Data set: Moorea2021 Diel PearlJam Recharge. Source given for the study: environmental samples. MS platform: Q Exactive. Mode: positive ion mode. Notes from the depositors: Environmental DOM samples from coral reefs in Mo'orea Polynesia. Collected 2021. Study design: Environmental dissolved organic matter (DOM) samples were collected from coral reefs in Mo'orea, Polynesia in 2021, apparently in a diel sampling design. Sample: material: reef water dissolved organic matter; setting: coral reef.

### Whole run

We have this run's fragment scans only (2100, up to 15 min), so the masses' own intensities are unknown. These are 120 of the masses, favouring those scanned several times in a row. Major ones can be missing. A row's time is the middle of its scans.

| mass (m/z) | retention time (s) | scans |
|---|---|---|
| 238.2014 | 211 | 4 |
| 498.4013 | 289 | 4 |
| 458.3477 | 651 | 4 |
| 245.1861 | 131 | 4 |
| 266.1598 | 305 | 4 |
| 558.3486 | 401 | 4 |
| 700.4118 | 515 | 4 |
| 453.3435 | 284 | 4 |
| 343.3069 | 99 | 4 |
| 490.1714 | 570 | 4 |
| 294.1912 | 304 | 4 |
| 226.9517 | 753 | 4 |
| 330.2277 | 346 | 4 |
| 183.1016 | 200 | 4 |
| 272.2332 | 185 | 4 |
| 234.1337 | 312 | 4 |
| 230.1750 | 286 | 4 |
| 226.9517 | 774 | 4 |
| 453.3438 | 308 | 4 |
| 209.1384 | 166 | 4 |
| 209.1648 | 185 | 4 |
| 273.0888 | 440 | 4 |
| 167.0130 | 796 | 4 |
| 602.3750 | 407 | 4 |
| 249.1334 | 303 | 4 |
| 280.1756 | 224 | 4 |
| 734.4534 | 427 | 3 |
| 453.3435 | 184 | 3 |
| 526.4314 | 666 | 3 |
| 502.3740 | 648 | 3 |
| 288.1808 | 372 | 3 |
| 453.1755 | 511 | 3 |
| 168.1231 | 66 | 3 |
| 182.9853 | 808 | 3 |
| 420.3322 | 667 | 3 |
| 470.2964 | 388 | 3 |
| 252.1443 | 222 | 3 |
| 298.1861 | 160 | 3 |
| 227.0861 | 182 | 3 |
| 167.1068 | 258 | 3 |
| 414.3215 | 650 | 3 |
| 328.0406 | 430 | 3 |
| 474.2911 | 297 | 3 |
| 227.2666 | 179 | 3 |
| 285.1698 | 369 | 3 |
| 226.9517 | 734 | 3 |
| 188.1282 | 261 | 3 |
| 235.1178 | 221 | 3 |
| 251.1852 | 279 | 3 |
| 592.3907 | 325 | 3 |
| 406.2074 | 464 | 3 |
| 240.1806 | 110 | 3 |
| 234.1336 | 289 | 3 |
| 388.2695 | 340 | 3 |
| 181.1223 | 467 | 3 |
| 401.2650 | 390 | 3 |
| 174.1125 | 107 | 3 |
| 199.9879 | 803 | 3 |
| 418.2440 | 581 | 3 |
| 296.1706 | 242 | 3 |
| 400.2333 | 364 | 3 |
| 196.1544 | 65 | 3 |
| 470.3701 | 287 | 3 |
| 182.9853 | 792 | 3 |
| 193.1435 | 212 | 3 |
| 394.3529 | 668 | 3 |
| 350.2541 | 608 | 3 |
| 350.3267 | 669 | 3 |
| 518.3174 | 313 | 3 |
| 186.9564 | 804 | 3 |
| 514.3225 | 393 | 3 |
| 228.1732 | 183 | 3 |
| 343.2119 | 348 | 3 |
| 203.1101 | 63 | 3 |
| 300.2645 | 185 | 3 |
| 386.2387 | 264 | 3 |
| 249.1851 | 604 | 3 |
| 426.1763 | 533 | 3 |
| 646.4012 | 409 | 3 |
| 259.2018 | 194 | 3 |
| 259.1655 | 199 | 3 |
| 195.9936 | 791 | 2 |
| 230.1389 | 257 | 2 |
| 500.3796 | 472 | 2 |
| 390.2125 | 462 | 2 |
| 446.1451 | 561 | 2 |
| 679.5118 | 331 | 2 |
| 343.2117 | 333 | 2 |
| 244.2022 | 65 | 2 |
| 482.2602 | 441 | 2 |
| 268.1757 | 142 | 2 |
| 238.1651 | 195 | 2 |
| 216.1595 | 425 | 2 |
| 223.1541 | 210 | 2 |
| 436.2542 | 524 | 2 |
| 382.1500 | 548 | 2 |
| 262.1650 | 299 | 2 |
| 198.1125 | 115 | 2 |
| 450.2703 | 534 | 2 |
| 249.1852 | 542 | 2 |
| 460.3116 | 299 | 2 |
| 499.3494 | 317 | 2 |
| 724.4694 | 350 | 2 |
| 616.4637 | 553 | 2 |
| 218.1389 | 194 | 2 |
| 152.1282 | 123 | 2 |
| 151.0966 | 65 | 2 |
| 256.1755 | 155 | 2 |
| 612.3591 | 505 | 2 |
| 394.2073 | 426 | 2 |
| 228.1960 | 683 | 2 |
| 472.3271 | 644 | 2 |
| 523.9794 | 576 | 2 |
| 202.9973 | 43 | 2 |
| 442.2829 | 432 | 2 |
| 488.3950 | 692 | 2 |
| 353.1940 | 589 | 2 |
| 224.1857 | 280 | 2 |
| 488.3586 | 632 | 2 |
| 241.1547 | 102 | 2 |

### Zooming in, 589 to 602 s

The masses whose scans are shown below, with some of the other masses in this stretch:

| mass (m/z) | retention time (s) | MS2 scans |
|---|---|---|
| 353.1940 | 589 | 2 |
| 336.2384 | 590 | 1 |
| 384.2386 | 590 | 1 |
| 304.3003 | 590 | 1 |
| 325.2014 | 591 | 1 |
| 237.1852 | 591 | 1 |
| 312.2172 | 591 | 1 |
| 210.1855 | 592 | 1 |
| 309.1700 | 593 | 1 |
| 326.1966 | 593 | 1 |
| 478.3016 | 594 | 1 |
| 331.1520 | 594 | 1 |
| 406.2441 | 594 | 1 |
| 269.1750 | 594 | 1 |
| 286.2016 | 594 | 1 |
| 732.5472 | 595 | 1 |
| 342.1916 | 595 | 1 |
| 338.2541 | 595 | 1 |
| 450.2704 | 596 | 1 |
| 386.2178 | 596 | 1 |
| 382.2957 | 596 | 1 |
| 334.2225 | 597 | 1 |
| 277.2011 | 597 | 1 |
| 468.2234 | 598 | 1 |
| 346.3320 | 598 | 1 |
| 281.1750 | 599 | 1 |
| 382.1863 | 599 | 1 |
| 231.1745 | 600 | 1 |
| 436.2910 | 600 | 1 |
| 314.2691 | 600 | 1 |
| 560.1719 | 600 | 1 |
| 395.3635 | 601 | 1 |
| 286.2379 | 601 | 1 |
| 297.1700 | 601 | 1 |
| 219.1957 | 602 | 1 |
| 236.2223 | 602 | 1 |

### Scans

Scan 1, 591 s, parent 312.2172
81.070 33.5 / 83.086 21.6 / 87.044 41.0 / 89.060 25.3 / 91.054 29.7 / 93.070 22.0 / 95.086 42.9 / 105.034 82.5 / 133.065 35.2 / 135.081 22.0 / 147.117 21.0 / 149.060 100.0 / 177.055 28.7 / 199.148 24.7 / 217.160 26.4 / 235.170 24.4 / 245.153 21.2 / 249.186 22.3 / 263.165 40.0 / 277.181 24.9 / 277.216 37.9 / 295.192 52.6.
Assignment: Ion C17H30NO4+, likely [M+NH4]+ of C17H26O4; structure open. Estimated probability 0.87.
Fragment ions:
- 81.070: C6H9+
- 83.086: C6H11+
- 87.044: C4H7O2+
- 91.054: C7H7+
- 93.070: C7H9+
- 95.086: C7H11+
- 105.034: C7H5O+
- 133.065: C9H9O+
- 135.081: C9H11O+
- 147.117: C11H15+
- 149.060: C9H9O2+
- 199.148: C15H19+
- 217.160: C15H21O+
- 235.170: C15H23O2+
- 245.153: C16H21O2+
- 249.186: C16H25O2+
- 263.165: C16H23O3+
- 277.181: C17H25O3+
- 295.192: C17H27O4+

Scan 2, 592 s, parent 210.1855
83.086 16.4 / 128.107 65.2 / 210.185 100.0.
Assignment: Ion C13H24NO+, likely [M+H]+ of C13H23NO; structure open. Estimated probability 0.91.
Fragment ions:
- 83.086: C6H11+
- 128.107: C7H14NO+
- 210.185: C13H24NO+ precursor

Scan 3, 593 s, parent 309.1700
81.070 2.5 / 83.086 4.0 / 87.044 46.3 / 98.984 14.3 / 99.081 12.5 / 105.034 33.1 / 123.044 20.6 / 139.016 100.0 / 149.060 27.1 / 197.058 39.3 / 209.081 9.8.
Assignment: Ion formula probably C17H25O5+. Another ion of the same compound would help confirm this. Much of the strong signal is not assigned to this ion.

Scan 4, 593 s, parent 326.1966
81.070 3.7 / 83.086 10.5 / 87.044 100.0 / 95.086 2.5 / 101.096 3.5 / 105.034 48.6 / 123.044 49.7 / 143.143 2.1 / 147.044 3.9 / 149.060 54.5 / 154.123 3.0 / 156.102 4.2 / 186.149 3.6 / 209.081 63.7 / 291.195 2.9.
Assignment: Ion formula probably C17H28NO5+. Estimated probability 0.87.
Fragment ions:
- 83.086: C6H11+
- 87.044: C4H7O2+
- 105.034: C7H5O+
- 123.044: C7H7O2+
- 149.060: C9H9O2+
- 156.102: C8H14NO2+
- 209.081: C11H13O4+

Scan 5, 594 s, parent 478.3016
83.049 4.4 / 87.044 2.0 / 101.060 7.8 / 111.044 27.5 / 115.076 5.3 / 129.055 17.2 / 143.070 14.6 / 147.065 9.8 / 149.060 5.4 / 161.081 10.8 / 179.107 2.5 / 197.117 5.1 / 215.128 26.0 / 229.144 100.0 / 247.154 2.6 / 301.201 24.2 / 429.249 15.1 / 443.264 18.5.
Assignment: Ion C23H44NO9+, likely [M+NH4]+ of C23H40O9; structure open. Estimated probability 0.99.
Fragment ions:
- 83.049: C5H7O+
- 101.060: C5H9O2+
- 111.044: C6H7O2+
- 115.076: C6H11O2+
- 129.055: C6H9O3+
- 143.070: C7H11O3+
- 147.065: C6H11O4+
- 149.060: C9H9O2+
- 161.081: C7H13O4+
- 197.117: C11H17O3+
- 215.128: C11H19O4+
- 229.144: C12H21O4+
- 301.201: C16H29O5+
- 429.249: C22H37O8+
- 443.264: C23H39O8+

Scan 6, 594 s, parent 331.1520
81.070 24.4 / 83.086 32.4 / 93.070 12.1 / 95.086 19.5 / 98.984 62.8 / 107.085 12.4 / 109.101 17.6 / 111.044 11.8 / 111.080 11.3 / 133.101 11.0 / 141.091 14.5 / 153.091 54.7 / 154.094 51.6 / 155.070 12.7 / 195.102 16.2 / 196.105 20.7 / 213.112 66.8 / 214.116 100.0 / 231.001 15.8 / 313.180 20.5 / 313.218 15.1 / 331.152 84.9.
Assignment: Ion formula probably C17H24NaO5+. Estimated probability 0.57.
Fragment ions:
- 81.070: C6H9+
- 83.086: C6H11+
- 93.070: C7H9+
- 95.086: C7H11+
- 107.085: C8H11+
- 109.101: C8H13+
- 111.044: C6H7O2+
- 111.080: C7H11O+
- 133.101: C10H13+
- 141.091: C8H13O2+
- 153.091: C9H13O2+
- 155.070: C8H11O3+
- 195.102: C11H15O3+
- 213.112: C11H17O4+
- 331.152: C17H24NaO5+ precursor

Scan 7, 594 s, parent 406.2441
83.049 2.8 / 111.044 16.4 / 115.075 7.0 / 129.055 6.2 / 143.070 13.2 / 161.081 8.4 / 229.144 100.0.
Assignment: Ion C19H36NO8+, likely [M+NH4]+ of C19H32O8; structure open. Estimated probability 0.99.
Fragment ions:
- 111.044: C6H7O2+
- 115.075: C6H11O2+
- 129.055: C6H9O3+
- 143.070: C7H11O3+
- 161.081: C7H13O4+
- 229.144: C12H21O4+
Candidates for C19H32O8 [M+NH4]+, with the chance of each:
- 12% COC(=O)CCCCC(=O)OCC(C)(C)COC(=O)CCCCC(=O)OC (in silico)
- 88% something else

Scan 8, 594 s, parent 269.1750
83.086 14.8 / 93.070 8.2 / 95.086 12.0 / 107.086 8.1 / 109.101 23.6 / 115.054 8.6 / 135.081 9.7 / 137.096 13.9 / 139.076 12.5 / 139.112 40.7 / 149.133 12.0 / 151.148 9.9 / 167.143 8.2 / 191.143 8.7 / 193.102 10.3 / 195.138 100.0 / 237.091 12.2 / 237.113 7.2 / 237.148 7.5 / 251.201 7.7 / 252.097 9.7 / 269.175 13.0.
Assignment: Ion C15H25O4+, likely [M+H]+ of C15H24O4; structure open. Estimated probability 0.87.
Fragment ions:
- 83.086: C6H11+
- 93.070: C7H9+
- 95.086: C7H11+
- 107.086: C8H11+
- 109.101: C8H13+
- 115.054: C9H7+
- 135.081: C9H11O+
- 137.096: C9H13O+
- 139.076: C8H11O2+
- 139.112: C9H15O+
- 149.133: C11H17+
- 151.148: C11H19+
- 167.143: C11H19O+
- 191.143: C13H19O+
- 195.138: C12H19O2+
- 237.148: C14H21O3+
- 269.175: C15H25O4+ precursor

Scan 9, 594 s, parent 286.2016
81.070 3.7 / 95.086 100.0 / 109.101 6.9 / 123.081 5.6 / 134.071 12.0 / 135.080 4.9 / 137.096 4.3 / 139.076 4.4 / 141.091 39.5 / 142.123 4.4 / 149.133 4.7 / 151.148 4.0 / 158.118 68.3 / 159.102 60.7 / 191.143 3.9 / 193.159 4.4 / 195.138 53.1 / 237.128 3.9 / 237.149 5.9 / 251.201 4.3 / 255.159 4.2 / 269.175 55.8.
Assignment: Comes out with scan 8, and the two masses fit one molecule, C15H24O4, as [M+H]+ there and [M+NH4]+ here. So this ion is probably C15H28NO4+.
Fragment ions:
- 95.086: C7H11+
- 109.101: C8H13+
- 123.081: C8H11O+
- 135.080: C9H11O+
- 137.096: C9H13O+
- 139.076: C8H11O2+
- 141.091: C8H13O2+
- 149.133: C11H17+
- 158.118: C8H16NO2+
- 159.102: C8H15O3+
- 193.159: C13H21O+
- 195.138: C12H19O2+
- 237.149: C14H21O3+
- 255.159: C14H23O4+
- 269.175: C15H25O4+

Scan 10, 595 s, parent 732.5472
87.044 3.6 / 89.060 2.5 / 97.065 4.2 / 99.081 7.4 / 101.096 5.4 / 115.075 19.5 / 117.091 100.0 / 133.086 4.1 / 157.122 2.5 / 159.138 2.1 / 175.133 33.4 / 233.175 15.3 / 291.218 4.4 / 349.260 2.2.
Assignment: Likely PPG (12), CC(O)COC(C)COC(C)COC(C)COC(C)COC(C)COC(C)COC(C)COC(C)COC(C)COC(C)COC(C)CO (C36H74O13, [M+NH4]+). Estimated probability 0.89.
Fragment ions:
- 97.065: C6H9O+
- 99.081: C6H11O+
- 101.096: C6H13O+
- 115.075: C6H11O2+
- 117.091: C6H13O2+
- 133.086: C6H13O3+
- 175.133: C9H19O3+
- 233.175: C12H25O4+
- 291.218: C15H31O5+
Candidates for C36H74O13 [M+NH4]+, with the chance of each:
- 89% PPG (12), CC(O)COC(C)COC(C)COC(C)COC(C)COC(C)COC(C)COC(C)COC(C)COC(C)COC(C)COC(C)CO
- 11% something else

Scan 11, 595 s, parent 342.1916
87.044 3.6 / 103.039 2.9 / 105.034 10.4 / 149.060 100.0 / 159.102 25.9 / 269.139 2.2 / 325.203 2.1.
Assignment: Ion C17H28NO6+, likely [M+NH4]+ of C17H24O6; structure open. Estimated probability 0.97.
Fragment ions:
- 105.034: C7H5O+
- 149.060: C9H9O2+
- 159.102: C8H15O3+

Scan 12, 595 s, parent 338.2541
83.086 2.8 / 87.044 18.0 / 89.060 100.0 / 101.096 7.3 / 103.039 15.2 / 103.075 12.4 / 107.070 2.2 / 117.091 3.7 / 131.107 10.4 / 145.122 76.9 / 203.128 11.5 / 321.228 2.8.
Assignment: Ion C16H36NO6+, likely [M+NH4]+ of C16H32O6; structure open. Estimated probability 1.00.
Fragment ions:
- 87.044: C4H7O2+
- 89.060: C4H9O2+
- 101.096: C6H13O+
- 103.039: C4H7O3+
- 103.075: C5H11O2+
- 131.107: C7H15O2+
- 145.122: C8H17O2+
Candidates for C16H32O6 [M+NH4]+, with the chance of each:
- 46% 2-(2-butoxyethoxy)ethyl 2-(2-butoxyethoxy)acetate, CCCCOCCOCCOC(=O)COCCOCCCC
- 54% something else

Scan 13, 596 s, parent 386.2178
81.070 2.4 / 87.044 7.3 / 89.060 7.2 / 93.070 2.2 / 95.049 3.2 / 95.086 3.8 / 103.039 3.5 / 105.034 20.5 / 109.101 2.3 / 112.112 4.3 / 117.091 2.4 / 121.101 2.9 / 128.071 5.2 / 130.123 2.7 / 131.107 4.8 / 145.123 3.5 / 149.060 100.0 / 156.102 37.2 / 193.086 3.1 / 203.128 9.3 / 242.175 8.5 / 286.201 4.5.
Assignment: Ion formula C19H32NO7+; adduct and structure open. Estimated probability 0.99.
Fragment ions:
- 87.044: C4H7O2+
- 89.060: C4H9O2+
- 105.034: C7H5O+
- 131.107: C7H15O2+
- 149.060: C9H9O2+
- 156.102: C8H14NO2+
- 203.128: C10H19O4+
- 242.175: C13H24NO3+
- 286.201: C15H28NO4+

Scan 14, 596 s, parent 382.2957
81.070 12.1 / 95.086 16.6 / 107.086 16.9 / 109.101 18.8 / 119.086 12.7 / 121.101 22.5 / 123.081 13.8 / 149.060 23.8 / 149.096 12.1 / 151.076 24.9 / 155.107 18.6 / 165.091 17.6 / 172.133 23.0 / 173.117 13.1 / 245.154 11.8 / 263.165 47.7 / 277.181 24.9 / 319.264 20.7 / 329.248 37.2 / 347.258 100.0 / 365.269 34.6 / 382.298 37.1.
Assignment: Ion formula C22H40NO4+; adduct and structure open. Estimated probability 1.00.
Fragment ions:
- 81.070: C6H9+
- 95.086: C7H11+
- 107.086: C8H11+
- 109.101: C8H13+
- 119.086: C9H11+
- 121.101: C9H13+
- 123.081: C8H11O+
- 149.060: C9H9O2+
- 149.096: C10H13O+
- 151.076: C9H11O2+
- 155.107: C9H15O2+
- 165.091: C10H13O2+
- 172.133: C9H18NO2+
- 173.117: C9H17O3+
- 319.264: C21H35O2+
- 329.248: C22H33O2+
- 347.258: C22H35O3+
- 365.269: C22H37O4+
- 382.298: C22H40NO4+ precursor

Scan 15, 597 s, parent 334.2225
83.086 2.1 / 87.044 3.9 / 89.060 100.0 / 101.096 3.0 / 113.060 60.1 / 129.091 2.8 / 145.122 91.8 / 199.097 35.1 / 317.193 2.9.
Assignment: Ion C16H32NO6+, likely [M+NH4]+ of C16H28O6; structure open. Estimated probability 0.83.
Fragment ions:
- 89.060: C4H9O2+
- 113.060: C6H9O2+
- 145.122: C8H17O2+

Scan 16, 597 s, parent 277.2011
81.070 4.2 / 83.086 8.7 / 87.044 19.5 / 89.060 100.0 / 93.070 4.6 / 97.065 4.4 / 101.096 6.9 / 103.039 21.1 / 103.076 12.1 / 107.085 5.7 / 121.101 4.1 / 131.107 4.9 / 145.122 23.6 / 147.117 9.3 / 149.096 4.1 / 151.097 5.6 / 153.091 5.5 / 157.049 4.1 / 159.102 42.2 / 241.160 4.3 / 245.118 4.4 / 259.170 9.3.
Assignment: Ion C14H29O5+, likely [M+H]+ of C14H28O5; structure open. Estimated probability 0.98.
Fragment ions:
- 81.070: C6H9+
- 83.086: C6H11+
- 87.044: C4H7O2+
- 89.060: C4H9O2+
- 93.070: C7H9+
- 97.065: C6H9O+
- 101.096: C6H13O+
- 103.039: C4H7O3+
- 103.076: C5H11O2+
- 107.085: C8H11+
- 121.101: C9H13+
- 131.107: C7H15O2+
- 145.122: C8H17O2+
- 147.117: C11H15+
- 149.096: C10H13O+
- 151.097: C6H15O4+
- 159.102: C8H15O3+
Candidates for C14H28O5 [M+H]+, with the chance of each:
- 11% butyl 2-[2-(2-butoxyethoxy)ethoxy]acetate, CCCCOCCOCCOCC(=O)OCCCC
- 89% something else

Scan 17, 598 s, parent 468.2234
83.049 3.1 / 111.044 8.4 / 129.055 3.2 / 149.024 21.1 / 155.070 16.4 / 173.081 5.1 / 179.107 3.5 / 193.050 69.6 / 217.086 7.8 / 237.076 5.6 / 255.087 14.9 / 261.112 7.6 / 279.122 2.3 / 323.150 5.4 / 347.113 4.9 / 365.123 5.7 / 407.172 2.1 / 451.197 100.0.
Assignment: Ion C23H34NO9+, likely [M+NH4]+ of C23H30O9; structure open. Estimated probability 0.88.
Fragment ions:
- 111.044: C6H7O2+
- 149.024: C8H5O3+
- 155.070: C8H11O3+
- 173.081: C8H13O4+
- 193.050: C10H9O4+
- 217.086: C13H13O3+
- 237.076: C12H13O5+
- 255.087: C12H15O6+
- 261.112: C15H17O4+
- 323.150: C17H23O6+
- 365.123: C18H21O8+
- 451.197: C23H31O9+

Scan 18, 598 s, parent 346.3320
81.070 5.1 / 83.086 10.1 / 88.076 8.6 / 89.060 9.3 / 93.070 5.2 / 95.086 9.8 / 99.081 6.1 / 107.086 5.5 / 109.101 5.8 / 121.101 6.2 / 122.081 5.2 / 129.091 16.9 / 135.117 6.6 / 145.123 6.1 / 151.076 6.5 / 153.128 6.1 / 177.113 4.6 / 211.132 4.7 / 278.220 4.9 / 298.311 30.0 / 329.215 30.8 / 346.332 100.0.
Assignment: Ion formula probably C20H44NO3+. Estimated probability 0.88.
Fragment ions:
- 81.070: C6H9+
- 83.086: C6H11+
- 88.076: C4H10NO+
- 93.070: C7H9+
- 95.086: C7H11+
- 99.081: C6H11O+
- 107.086: C8H11+
- 109.101: C8H13+
- 121.101: C9H13+
- 122.081: C4H12NO3+
- 129.091: C7H13O2+
- 135.117: C10H15+
- 145.123: C8H17O2+
- 153.128: C10H17O+
- 298.311: C19H40NO+
- 346.332: C20H44NO3+ precursor

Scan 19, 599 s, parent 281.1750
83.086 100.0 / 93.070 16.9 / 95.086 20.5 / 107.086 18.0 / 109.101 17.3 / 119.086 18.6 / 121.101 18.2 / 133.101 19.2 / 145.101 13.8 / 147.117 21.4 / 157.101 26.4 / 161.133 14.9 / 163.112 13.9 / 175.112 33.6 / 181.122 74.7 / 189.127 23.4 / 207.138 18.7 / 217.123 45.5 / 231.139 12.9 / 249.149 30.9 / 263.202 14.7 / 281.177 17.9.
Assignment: Ion formula C16H25O4+; adduct and structure open. Estimated probability 1.00.
Fragment ions:
- 83.086: C6H11+
- 93.070: C7H9+
- 95.086: C7H11+
- 107.086: C8H11+
- 109.101: C8H13+
- 119.086: C9H11+
- 121.101: C9H13+
- 133.101: C10H13+
- 145.101: C11H13+
- 147.117: C11H15+
- 161.133: C12H17+
- 163.112: C11H15O+
- 175.112: C12H15O+
- 181.122: C11H17O2+
- 189.127: C13H17O+
- 207.138: C13H19O2+
- 217.123: C14H17O2+
- 231.139: C15H19O2+
- 249.149: C15H21O3+
- 281.177: C16H25O4+ precursor

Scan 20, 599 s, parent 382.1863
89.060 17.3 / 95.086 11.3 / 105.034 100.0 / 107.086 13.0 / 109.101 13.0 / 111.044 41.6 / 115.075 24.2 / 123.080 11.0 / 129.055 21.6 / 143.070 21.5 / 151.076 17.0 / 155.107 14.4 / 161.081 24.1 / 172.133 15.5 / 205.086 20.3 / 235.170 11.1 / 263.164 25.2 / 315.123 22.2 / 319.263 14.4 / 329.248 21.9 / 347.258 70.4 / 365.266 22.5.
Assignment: Ion formula probably C19H28NO7+. Estimated probability 0.81.
Fragment ions:
- 89.060: C4H9O2+
- 95.086: C7H11+
- 105.034: C7H5O+
- 107.086: C8H11+
- 109.101: C8H13+
- 111.044: C6H7O2+
- 115.075: C6H11O2+
- 123.080: C8H11O+
- 129.055: C6H9O3+
- 143.070: C7H11O3+
- 151.076: C9H11O2+
- 155.107: C9H15O2+
- 161.081: C7H13O4+
- 172.133: C9H18NO2+
- 205.086: C12H13O3+
- 235.170: C15H23O2+
- 263.164: C16H23O3+
- 315.123: C18H19O5+
Candidates for C19H24O7 [M+NH4]+, with the chance of each:
- 13% CC1(C)OC2OC(COC(=O)c3ccccc3)C3OC(C)(C)OC3C2O1
- 6% CC1(C)OCC(C2OC(OC(=O)c3ccccc3)C3OC(C)(C)OC23)O1
- 81% something else

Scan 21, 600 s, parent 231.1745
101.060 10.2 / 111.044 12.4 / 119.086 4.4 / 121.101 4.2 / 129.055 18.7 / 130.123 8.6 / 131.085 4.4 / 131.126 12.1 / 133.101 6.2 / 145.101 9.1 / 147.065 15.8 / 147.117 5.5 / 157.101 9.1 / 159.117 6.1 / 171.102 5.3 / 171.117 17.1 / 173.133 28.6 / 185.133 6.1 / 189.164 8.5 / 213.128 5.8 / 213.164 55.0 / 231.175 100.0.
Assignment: Ion formula C16H23O+; adduct and structure open. Estimated probability 1.00.
Fragment ions:
- 119.086: C9H11+
- 121.101: C9H13+
- 131.085: C10H11+
- 133.101: C10H13+
- 145.101: C11H13+
- 147.117: C11H15+
- 157.101: C12H13+
- 159.117: C12H15+
- 171.117: C13H15+
- 173.133: C13H17+
- 185.133: C14H17+
- 189.164: C14H21+
- 213.164: C16H21+
- 231.175: C16H23O+ precursor

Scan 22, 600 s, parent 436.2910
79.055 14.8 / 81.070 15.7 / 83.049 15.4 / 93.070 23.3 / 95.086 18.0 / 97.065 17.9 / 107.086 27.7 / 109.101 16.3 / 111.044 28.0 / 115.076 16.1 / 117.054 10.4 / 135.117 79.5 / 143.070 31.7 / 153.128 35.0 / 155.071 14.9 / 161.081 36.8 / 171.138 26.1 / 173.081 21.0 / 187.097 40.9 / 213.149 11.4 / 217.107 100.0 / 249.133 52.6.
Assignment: Ion C21H42NO8+, likely [M+NH4]+ of C21H38O8; structure open. Estimated probability 0.96.
Fragment ions:
- 79.055: C6H7+
- 81.070: C6H9+
- 83.049: C5H7O+
- 93.070: C7H9+
- 95.086: C7H11+
- 97.065: C6H9O+
- 107.086: C8H11+
- 109.101: C8H13+
- 111.044: C6H7O2+
- 115.076: C6H11O2+
- 117.054: C5H9O3+
- 135.117: C10H15+
- 143.070: C7H11O3+
- 153.128: C10H17O+
- 155.071: C8H11O3+
- 161.081: C7H13O4+
- 171.138: C10H19O2+
- 173.081: C8H13O4+
- 187.097: C9H15O4+
- 213.149: C12H21O3+
- 217.107: C10H17O5+
- 249.133: C11H21O6+

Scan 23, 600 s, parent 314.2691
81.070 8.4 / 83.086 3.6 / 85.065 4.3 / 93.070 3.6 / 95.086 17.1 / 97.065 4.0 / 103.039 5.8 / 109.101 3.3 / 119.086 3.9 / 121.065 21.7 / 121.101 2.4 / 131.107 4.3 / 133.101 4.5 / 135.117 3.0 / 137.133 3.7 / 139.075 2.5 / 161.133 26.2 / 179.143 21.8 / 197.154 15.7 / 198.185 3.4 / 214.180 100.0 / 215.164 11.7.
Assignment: Ion formula C18H36NO3+; adduct and structure open. Estimated probability 0.91.
Fragment ions:
- 81.070: C6H9+
- 85.065: C5H9O+
- 95.086: C7H11+
- 103.039: C4H7O3+
- 121.065: C8H9O+
- 131.107: C7H15O2+
- 133.101: C10H13+
- 161.133: C12H17+
- 197.154: C12H21O2+
- 214.180: C12H24NO2+
- 215.164: C12H23O3+

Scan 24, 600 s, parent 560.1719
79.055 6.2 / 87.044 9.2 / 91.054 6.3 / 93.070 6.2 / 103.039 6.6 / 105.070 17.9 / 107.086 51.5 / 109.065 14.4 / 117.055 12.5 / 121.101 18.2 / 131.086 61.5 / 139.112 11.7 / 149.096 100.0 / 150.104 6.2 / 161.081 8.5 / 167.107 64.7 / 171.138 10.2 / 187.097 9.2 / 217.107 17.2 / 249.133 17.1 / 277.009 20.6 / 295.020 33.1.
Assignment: Fragments with one fitting formula: 171.138 C10H19O2+, 149.096 C10H13O+, 131.086 C10H11+, 121.101 C9H13+, 117.055 C5H9O3+, 109.065 C7H9O+, 107.086 C8H11+, 105.070 C8H9+, 103.039 C4H7O3+, 93.070 C7H9+, 91.054 C7H7+, 87.044 C4H7O2+, 79.055 C6H7+. Tentative formulas, best first: C22H30N3O14+, score 0.14. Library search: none.

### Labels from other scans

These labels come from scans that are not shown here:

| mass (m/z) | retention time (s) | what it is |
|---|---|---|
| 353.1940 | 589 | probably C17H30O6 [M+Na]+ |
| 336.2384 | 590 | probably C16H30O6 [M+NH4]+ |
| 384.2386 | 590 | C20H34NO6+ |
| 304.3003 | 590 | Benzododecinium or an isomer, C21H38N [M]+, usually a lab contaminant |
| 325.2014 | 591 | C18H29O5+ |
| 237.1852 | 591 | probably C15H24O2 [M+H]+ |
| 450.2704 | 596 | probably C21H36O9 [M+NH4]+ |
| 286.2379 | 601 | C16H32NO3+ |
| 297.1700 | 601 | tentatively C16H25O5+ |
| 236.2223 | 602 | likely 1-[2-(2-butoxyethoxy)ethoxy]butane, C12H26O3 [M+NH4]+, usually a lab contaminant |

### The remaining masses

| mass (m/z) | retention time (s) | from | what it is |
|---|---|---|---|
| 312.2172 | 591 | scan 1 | probably C17H26O4 [M+NH4]+ |
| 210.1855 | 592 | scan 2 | probably C13H23NO [M+H]+ |
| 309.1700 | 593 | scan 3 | tentatively C17H25O5+ (the spectrum may be mixed) |
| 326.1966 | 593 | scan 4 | tentatively C17H28NO5+ |
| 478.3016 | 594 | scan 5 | probably C23H40O9 [M+NH4]+ |
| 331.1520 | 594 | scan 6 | tentatively C17H24NaO5+ |
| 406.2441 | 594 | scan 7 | probably C19H32O8 [M+NH4]+ |
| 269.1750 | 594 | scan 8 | probably C15H24O4 [M+H]+ |
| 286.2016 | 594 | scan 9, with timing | probably [M+NH4]+ of the molecule that gives 269.1750 (C15H24O4) |
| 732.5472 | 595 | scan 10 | likely PPG (12), C36H74O13 [M+NH4]+, usually a lab contaminant |
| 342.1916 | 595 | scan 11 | probably C17H24O6 [M+NH4]+ |
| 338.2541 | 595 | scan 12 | probably C16H32O6 [M+NH4]+ |
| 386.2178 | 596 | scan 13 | C19H32NO7+ |
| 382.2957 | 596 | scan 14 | C22H40NO4+ |
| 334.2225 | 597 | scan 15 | probably C16H28O6 [M+NH4]+ |
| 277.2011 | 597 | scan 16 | probably C14H28O5 [M+H]+ |
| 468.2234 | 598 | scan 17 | probably C23H30O9 [M+NH4]+ |
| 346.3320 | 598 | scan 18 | tentatively C20H44NO3+ |
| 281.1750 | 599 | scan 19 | C16H25O4+ |
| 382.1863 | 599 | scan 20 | tentatively C19H28NO7+ |
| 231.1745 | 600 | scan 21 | C16H23O+ |
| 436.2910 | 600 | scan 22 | probably C21H38O8 [M+NH4]+ |
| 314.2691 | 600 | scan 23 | C18H36NO3+ |
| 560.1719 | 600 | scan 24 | unassigned |
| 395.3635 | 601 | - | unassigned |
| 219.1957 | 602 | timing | probably [M+H]+ of the molecule that gives 236.2223 (likely 1-[2-(2-butoxyethoxy)ethoxy]butane), usually a lab contaminant |

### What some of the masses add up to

- At 594 s, 2 masses probably come from one molecule, C15H24O4: 269.1750 [M+H]+ and 286.2016 [M+NH4]+.
- At 602 s, 2 masses probably come from one molecule, likely 1-[2-(2-butoxyethoxy)ethoxy]butane (C12H26O3), usually a lab contaminant: 236.2223 [M+NH4]+ and 219.1957 [M+H]+.